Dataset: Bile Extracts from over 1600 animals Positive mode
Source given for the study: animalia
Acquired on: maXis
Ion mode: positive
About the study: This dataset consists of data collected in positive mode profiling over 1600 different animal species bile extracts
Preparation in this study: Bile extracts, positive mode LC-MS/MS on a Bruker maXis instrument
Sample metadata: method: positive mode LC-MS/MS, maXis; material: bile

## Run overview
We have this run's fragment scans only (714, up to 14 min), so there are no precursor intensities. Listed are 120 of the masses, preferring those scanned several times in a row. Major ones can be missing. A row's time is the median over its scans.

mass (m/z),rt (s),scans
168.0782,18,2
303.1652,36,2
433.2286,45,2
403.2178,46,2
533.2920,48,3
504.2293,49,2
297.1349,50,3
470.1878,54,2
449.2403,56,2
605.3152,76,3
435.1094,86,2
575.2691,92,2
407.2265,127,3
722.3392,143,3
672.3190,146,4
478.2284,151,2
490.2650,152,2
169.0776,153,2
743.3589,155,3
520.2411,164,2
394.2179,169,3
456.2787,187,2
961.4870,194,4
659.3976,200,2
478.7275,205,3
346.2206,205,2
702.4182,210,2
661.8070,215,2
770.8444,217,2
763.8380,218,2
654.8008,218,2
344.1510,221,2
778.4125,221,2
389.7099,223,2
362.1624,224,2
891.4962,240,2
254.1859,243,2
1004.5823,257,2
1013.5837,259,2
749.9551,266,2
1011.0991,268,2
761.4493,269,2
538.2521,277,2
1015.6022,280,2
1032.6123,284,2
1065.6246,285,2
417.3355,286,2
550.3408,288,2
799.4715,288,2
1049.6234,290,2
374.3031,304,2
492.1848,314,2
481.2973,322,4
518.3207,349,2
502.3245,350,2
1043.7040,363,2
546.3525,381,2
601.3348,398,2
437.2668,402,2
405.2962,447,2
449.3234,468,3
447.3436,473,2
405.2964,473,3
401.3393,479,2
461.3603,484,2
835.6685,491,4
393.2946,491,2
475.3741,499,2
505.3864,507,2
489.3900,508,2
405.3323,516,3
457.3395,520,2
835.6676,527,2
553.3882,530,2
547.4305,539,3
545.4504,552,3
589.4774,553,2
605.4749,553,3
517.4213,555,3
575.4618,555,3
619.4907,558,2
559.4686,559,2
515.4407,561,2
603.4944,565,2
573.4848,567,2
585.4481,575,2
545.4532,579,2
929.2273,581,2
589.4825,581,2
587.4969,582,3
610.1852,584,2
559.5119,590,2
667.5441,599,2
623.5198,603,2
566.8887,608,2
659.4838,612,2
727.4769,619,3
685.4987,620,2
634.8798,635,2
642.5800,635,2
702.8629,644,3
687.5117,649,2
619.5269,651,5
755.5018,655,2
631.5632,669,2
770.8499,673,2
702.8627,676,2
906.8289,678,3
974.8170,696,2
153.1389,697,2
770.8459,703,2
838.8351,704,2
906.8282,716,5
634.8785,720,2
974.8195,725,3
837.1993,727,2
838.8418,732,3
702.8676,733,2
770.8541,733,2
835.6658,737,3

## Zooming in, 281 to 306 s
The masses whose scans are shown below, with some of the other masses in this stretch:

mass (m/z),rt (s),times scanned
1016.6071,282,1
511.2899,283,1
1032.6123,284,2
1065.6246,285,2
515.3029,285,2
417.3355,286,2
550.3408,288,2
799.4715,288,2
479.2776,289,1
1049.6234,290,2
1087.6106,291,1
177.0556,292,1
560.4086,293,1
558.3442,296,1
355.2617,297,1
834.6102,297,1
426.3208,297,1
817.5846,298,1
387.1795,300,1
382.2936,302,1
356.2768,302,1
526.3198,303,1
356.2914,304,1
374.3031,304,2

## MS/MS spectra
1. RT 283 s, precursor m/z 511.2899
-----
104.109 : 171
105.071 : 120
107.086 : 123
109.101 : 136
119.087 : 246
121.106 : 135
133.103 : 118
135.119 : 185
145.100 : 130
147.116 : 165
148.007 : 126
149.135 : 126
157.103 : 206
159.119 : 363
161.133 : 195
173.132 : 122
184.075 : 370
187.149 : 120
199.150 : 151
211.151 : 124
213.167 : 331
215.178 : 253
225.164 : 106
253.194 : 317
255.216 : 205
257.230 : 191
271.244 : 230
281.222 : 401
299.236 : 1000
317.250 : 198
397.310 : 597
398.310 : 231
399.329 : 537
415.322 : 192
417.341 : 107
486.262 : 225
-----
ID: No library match. No confident formula. Small ions: 161.133 C12H17+, 157.103 C12H13+, 107.086 C8H11+, 105.071 C8H9+, 104.109 C5H14NO+.

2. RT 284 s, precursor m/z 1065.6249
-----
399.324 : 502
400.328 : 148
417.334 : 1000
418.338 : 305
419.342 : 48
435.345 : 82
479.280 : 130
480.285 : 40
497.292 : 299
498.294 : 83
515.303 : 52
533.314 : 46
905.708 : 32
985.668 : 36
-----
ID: Composition C54H97O16S2+; not identified further.

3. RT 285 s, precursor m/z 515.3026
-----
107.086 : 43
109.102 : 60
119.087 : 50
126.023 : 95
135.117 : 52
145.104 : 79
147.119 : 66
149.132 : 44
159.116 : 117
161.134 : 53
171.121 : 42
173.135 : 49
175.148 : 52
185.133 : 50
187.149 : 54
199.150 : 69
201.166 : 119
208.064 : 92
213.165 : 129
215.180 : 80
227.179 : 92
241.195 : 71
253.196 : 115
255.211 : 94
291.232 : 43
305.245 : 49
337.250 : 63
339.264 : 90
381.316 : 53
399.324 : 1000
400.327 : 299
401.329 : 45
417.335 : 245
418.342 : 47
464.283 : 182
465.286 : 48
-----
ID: Composition C27H47O7S+; not identified further. Much of the strong signal is not assigned to this ion.

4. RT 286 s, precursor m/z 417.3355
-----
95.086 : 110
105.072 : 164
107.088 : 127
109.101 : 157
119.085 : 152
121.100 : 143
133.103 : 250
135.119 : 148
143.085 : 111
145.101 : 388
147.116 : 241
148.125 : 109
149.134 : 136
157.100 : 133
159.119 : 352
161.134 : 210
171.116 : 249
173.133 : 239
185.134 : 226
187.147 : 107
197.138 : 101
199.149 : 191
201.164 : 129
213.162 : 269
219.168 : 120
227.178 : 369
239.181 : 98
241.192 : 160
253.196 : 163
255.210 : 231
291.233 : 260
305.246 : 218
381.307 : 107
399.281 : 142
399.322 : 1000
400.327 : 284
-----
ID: Composition C27H45O3+; not identified further. This scan alone may not settle the call.

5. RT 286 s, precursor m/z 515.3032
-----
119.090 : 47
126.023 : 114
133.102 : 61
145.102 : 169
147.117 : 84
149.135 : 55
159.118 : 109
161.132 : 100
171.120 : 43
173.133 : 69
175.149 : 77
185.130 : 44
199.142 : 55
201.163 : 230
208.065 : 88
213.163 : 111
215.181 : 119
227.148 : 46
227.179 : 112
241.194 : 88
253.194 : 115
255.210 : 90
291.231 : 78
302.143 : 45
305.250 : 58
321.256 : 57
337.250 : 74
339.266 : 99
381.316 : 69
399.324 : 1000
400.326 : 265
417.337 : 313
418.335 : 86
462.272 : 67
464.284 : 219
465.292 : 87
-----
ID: Composition C27H47O7S+; not identified further. Confidence 1.00. Likely class: Steroids and steroid derivatives.
Assigned peaks: m/z 119.090 C6H15S+ | m/z 133.102 C10H13+ | m/z 145.102 C11H13+ | m/z 147.117 C11H15+ | m/z 159.118 C12H15+ | m/z 161.132 C12H17+ | m/z 171.120 C10H19S+ | m/z 173.133 C13H17+ | m/z 175.149 C13H19+ | m/z 201.163 C15H21+ | m/z 213.163 C16H21+ | m/z 215.181 C16H23+ | m/z 227.148 C13H23OS+ | m/z 227.179 C17H23+ | m/z 241.194 C18H25+ | m/z 253.194 C19H25+ | m/z 255.210 C19H27+ | m/z 291.231 C19H31O2+ | m/z 417.337 C27H45O3+ loss of H2O4S | m/z 465.292 C23H45O7S+ loss of C4H2

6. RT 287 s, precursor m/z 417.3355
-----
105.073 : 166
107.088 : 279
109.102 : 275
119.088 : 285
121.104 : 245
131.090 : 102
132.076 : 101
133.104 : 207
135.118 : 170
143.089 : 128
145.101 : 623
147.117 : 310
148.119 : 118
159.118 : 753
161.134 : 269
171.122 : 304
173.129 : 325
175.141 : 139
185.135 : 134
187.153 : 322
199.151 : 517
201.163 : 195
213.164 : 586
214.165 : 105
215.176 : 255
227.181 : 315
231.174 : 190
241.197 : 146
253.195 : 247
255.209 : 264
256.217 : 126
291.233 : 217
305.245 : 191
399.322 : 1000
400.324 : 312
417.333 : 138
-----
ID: Composition C27H45O3+; not identified further. This scan alone may not settle the call.

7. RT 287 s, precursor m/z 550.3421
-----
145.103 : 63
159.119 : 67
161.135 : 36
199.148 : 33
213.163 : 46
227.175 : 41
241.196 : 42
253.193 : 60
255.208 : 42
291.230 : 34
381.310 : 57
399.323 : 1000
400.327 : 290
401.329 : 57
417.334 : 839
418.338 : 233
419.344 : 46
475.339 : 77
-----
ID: Composition C27H52NO8S+; not identified further.

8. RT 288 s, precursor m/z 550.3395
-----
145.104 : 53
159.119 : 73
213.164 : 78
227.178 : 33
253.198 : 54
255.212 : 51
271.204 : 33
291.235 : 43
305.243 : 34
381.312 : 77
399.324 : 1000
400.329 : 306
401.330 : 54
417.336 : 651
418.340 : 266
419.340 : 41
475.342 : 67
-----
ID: Composition C27H52NO8S+; not identified further.

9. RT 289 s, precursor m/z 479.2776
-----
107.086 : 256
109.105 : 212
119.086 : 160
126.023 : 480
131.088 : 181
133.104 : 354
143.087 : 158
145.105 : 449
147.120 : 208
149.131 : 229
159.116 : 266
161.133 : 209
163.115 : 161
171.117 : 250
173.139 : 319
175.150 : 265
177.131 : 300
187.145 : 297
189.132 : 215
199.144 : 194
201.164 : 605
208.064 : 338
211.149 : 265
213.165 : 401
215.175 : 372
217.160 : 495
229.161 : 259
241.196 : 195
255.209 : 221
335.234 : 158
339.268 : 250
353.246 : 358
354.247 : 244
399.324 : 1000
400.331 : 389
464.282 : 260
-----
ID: Tentative composition C27H43O5S+. Confidence 0.89. Likely class: Steroids and steroid derivatives. This scan alone may not settle the call.
Assigned peaks: m/z 107.086 C8H11+ | m/z 119.086 C9H11+ | m/z 133.104 C7H17S+ | m/z 143.087 C11H11+ | m/z 145.105 C8H17S+ | m/z 147.120 C8H19S+ | m/z 161.133 C12H17+ | m/z 163.115 C8H19OS+ | m/z 171.117 C13H15+ | m/z 177.131 C9H21OS+ | m/z 189.132 C10H21OS+ | m/z 201.164 C15H21+ | m/z 211.149 C16H19+ | m/z 213.165 C16H21+ | m/z 217.160 C15H21O+ | m/z 229.161 C13H25OS+ | m/z 241.196 C18H25+ | m/z 339.268 C24H35O+ | m/z 353.246 C24H33O2+

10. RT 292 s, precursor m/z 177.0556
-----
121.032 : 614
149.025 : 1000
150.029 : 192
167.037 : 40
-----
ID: Tentative composition C10H9O3+. This scan alone may not settle the call. Confidence 0.69.
Assigned peaks: m/z 149.025 C8H5O3+ loss of C2H4
Ranked candidates for C10H10O4 [M+H-H2O]+: Monoethyl phthalate, CCOC(=O)c1ccccc1C(=O)O: 38% | something else: 62%

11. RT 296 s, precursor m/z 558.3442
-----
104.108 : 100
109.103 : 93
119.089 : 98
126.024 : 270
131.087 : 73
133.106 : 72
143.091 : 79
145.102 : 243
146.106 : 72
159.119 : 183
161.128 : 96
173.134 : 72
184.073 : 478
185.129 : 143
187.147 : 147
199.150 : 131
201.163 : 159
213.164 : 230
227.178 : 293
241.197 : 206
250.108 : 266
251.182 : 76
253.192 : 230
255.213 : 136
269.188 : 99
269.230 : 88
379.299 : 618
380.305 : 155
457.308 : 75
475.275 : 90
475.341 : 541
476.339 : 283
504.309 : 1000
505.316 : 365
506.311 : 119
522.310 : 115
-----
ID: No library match. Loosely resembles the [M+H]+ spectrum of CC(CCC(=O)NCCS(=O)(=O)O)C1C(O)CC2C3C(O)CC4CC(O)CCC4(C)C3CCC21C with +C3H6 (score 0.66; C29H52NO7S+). No confident formula. Small ions: 173.134 C13H17+, 145.102 C11H13+, 104.108 C5H14NO+.

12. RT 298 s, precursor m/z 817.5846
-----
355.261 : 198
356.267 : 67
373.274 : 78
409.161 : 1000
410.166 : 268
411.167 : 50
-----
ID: Composition C48H81O10+; not identified further.

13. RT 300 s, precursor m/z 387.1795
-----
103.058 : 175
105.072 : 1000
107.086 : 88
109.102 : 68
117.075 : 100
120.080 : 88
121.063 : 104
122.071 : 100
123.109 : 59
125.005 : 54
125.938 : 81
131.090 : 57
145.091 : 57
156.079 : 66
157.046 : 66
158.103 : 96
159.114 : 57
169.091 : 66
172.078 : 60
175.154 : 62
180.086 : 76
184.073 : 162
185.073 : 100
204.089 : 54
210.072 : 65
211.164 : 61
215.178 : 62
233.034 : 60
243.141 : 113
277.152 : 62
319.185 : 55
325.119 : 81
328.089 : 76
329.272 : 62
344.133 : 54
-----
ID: Composition C22H27O6+; not identified further. This scan alone may not settle the call. Much of the strong signal is not assigned to this ion.

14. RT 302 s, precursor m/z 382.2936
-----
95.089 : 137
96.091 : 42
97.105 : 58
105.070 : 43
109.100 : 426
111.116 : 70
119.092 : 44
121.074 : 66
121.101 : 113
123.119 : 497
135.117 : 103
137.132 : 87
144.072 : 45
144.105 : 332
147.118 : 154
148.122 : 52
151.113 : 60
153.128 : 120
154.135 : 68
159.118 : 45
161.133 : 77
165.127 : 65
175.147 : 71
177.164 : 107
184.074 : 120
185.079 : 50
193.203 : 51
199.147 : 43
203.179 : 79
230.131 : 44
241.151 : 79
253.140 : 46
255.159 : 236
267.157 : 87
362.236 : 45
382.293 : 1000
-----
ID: Composition C22H40NO4+; not identified further. Confidence 0.99.
Assigned peaks: m/z 105.070 C8H9+ | m/z 109.100 C8H13+ | m/z 111.116 C8H15+ | m/z 121.101 C9H13+ | m/z 135.117 C10H15+ | m/z 137.132 C10H17+ | m/z 147.118 C11H15+ | m/z 151.113 C10H15O+ | m/z 153.128 C10H17O+ | m/z 159.118 C12H15+ | m/z 161.133 C12H17+ | m/z 165.127 C11H17O+ | m/z 177.164 C13H21+ | m/z 203.179 C15H23+ | m/z 255.159 C14H23O4+ | m/z 382.293 precursor

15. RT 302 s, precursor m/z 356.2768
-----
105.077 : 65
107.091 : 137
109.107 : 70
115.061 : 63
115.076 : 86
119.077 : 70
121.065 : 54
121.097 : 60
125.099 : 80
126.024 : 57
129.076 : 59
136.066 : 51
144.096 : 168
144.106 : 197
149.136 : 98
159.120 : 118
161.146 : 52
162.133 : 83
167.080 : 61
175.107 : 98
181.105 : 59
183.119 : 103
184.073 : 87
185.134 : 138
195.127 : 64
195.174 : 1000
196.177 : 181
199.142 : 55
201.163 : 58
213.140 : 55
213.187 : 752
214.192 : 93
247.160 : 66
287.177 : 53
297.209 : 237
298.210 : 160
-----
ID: Tentative composition C20H38NO4+. Confidence 0.72.
Assigned peaks: m/z 115.076 C6H11O2+ | m/z 121.065 C8H9O+ | m/z 185.134 C14H17+ | m/z 195.174 C13H23O+ | m/z 213.187 C13H25O2+ | m/z 297.209 C17H29O4+ loss of C3H9N

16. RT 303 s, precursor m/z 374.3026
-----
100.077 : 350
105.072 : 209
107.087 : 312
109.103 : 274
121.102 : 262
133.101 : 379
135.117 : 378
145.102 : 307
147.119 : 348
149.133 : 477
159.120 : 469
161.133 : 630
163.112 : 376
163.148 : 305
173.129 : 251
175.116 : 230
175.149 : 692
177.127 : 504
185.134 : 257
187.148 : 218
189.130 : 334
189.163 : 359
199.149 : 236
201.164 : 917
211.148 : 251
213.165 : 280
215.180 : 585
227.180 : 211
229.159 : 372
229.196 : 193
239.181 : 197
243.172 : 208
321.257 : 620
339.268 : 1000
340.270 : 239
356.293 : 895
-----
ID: Tentative composition C24H40NO2+. Confidence 0.70.
Assigned peaks: m/z 100.077 C5H10NO+ | m/z 107.087 C8H11+ | m/z 121.102 C9H13+ | m/z 133.101 C10H13+ | m/z 135.117 C10H15+ | m/z 145.102 C11H13+ | m/z 149.133 C11H17+ | m/z 161.133 C12H17+ | m/z 163.112 C11H15O+ | m/z 163.148 C12H19+ | m/z 175.149 C13H19+ | m/z 177.127 C12H17O+ | m/z 185.134 C14H17+ | m/z 187.148 C14H19+ | m/z 189.163 C14H21+ | m/z 199.149 C15H19+ | m/z 201.164 C15H21+ | m/z 213.165 C16H21+ | m/z 215.180 C16H23+ | m/z 227.180 C17H23+ | m/z 229.159 C16H21O+ | m/z 229.196 C17H25+ | m/z 321.257 C24H33+ loss of 2 H2O + NH3 | m/z 339.268 C24H35O+ loss of H2O + NH3
Ranked candidates: CC(CCC(N)=O)C1CCC2C3CC=C4CC(O)CCC4(C)C3CCC12C as [M+H]+: 18% | CC(CCC(N)=O)C1CCC2C3C(O)CC4CC(O)CCC4(C)C3CCC12C as [M+H-H2O]+: 5% | CC(CCC(N)=O)C1CCC2C3CC(O)C4CC(O)CCC4(C)C3CCC12C as [M+H-H2O]+ (in silico): 4% | something else: 73%

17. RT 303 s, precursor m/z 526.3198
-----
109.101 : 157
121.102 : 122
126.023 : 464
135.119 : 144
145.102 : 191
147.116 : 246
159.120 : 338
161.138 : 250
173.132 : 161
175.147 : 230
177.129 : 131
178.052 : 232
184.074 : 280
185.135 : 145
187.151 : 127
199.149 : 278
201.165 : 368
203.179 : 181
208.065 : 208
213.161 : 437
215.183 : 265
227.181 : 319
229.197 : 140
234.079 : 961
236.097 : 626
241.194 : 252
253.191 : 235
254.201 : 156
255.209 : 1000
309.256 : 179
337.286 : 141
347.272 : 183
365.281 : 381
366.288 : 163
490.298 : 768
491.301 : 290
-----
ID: Composition C28H48NO6S+; not identified further. Confidence 0.99. Likely class: Steroids and steroid derivatives.
Assigned peaks: m/z 109.101 C8H13+ | m/z 121.102 C9H13+ | m/z 126.023 C2H8NO3S+ | m/z 135.119 C10H15+ | m/z 145.102 C11H13+ | m/z 147.116 C11H15+ | m/z 159.120 C9H19S+ | m/z 161.138 C9H21S+ | m/z 173.132 C13H17+ | m/z 177.129 C12H17O+ | m/z 178.052 C6H12NO3S+ | m/z 185.135 C11H21S+ | m/z 187.151 C11H23S+ | m/z 199.149 C15H19+ | m/z 201.165 C15H21+ | m/z 203.179 C15H23+ | m/z 208.065 C7H14NO4S+ | m/z 215.183 C13H27S+ | m/z 227.181 C17H23+ | m/z 229.197 C17H25+ | m/z 236.097 C9H18NO4S+ | m/z 241.194 C18H25+ | m/z 347.272 C26H35+ | m/z 490.298 C28H44NO4S+ loss of 2 H2O

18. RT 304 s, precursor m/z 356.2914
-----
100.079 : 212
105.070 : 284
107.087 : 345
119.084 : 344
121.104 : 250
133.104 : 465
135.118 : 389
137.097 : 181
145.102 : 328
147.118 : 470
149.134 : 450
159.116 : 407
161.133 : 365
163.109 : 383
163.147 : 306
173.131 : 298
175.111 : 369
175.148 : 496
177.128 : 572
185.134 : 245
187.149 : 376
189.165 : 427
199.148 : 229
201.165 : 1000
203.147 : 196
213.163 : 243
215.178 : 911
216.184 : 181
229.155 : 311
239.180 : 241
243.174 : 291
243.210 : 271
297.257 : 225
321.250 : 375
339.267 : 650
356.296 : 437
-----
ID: Tentative composition C24H38NO+. Confidence 0.89. Likely class: Steroids and steroid derivatives. This scan alone may not settle the call.
Assigned peaks: m/z 105.070 C8H9+ | m/z 107.087 C8H11+ | m/z 135.118 C10H15+ | m/z 137.097 C9H13O+ | m/z 145.102 C11H13+ | m/z 147.118 C11H15+ | m/z 149.134 C11H17+ | m/z 159.116 C12H15+ | m/z 161.133 C12H17+ | m/z 175.111 C12H15O+ | m/z 175.148 C13H19+ | m/z 177.128 C12H17O+ | m/z 185.134 C14H17+ | m/z 187.149 C14H19+ | m/z 189.165 C14H21+ | m/z 199.148 C15H19+ | m/z 201.165 C15H21+ | m/z 213.163 C16H21+ | m/z 239.180 C18H23+ | m/z 243.174 C17H23O+ | m/z 243.210 C18H27+ | m/z 297.257 C22H33+ loss of C2H5NO | m/z 339.267 C24H35O+ loss of NH3 | m/z 356.296 precursor
Ranked candidates: CC(CCC(N)=O)C1CCC2C3C(O)CC4CC(O)CCC4(C)C3CCC12C as [M+H-2H2O]+: 13% | CC(CCC(N)=O)C1CCC2C3CC(O)C4CC(O)CCC4(C)C3CCC12C as [M+H-2H2O]+ (in silico): 9% | CC(CCC(N)=O)C1CCC2C3=CCC4CC(O)CCC4(C)C3CCC21C as [M+H-H2O]+: 8% | something else: 70%

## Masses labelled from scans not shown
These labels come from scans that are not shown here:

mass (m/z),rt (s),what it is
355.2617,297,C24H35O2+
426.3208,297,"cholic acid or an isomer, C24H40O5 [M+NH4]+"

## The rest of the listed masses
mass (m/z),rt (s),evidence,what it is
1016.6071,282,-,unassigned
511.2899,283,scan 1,unassigned
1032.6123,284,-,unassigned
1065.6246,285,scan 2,probably C54H97O16S2+
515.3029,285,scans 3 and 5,probably C27H47O7S+ (the spectrum may be mixed)
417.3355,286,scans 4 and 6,probably C27H45O3+
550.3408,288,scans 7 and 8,probably C27H52NO8S+
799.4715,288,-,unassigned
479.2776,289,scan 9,tentatively C27H43O5S+
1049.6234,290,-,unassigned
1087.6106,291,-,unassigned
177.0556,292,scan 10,tentatively C10H9O3+
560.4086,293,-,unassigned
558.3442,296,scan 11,unassigned
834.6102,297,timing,probably [2M+NH4]+ of the molecule that gives 426.3208 (cholic acid or an isomer)
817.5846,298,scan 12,probably C48H81O10+
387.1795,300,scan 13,probably C22H27O6+ (the spectrum may be mixed)
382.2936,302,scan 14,C22H40NO4+
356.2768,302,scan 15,tentatively C20H38NO4+
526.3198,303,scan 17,C28H48NO6S+
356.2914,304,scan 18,tentatively C24H38NO+
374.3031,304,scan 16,tentatively C24H40NO2+

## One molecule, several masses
- At 297 s, 2 masses probably come from one molecule, cholic acid or an isomer (C24H40O5): 426.3208 [M+NH4]+ and 834.6102 [2M+NH4]+.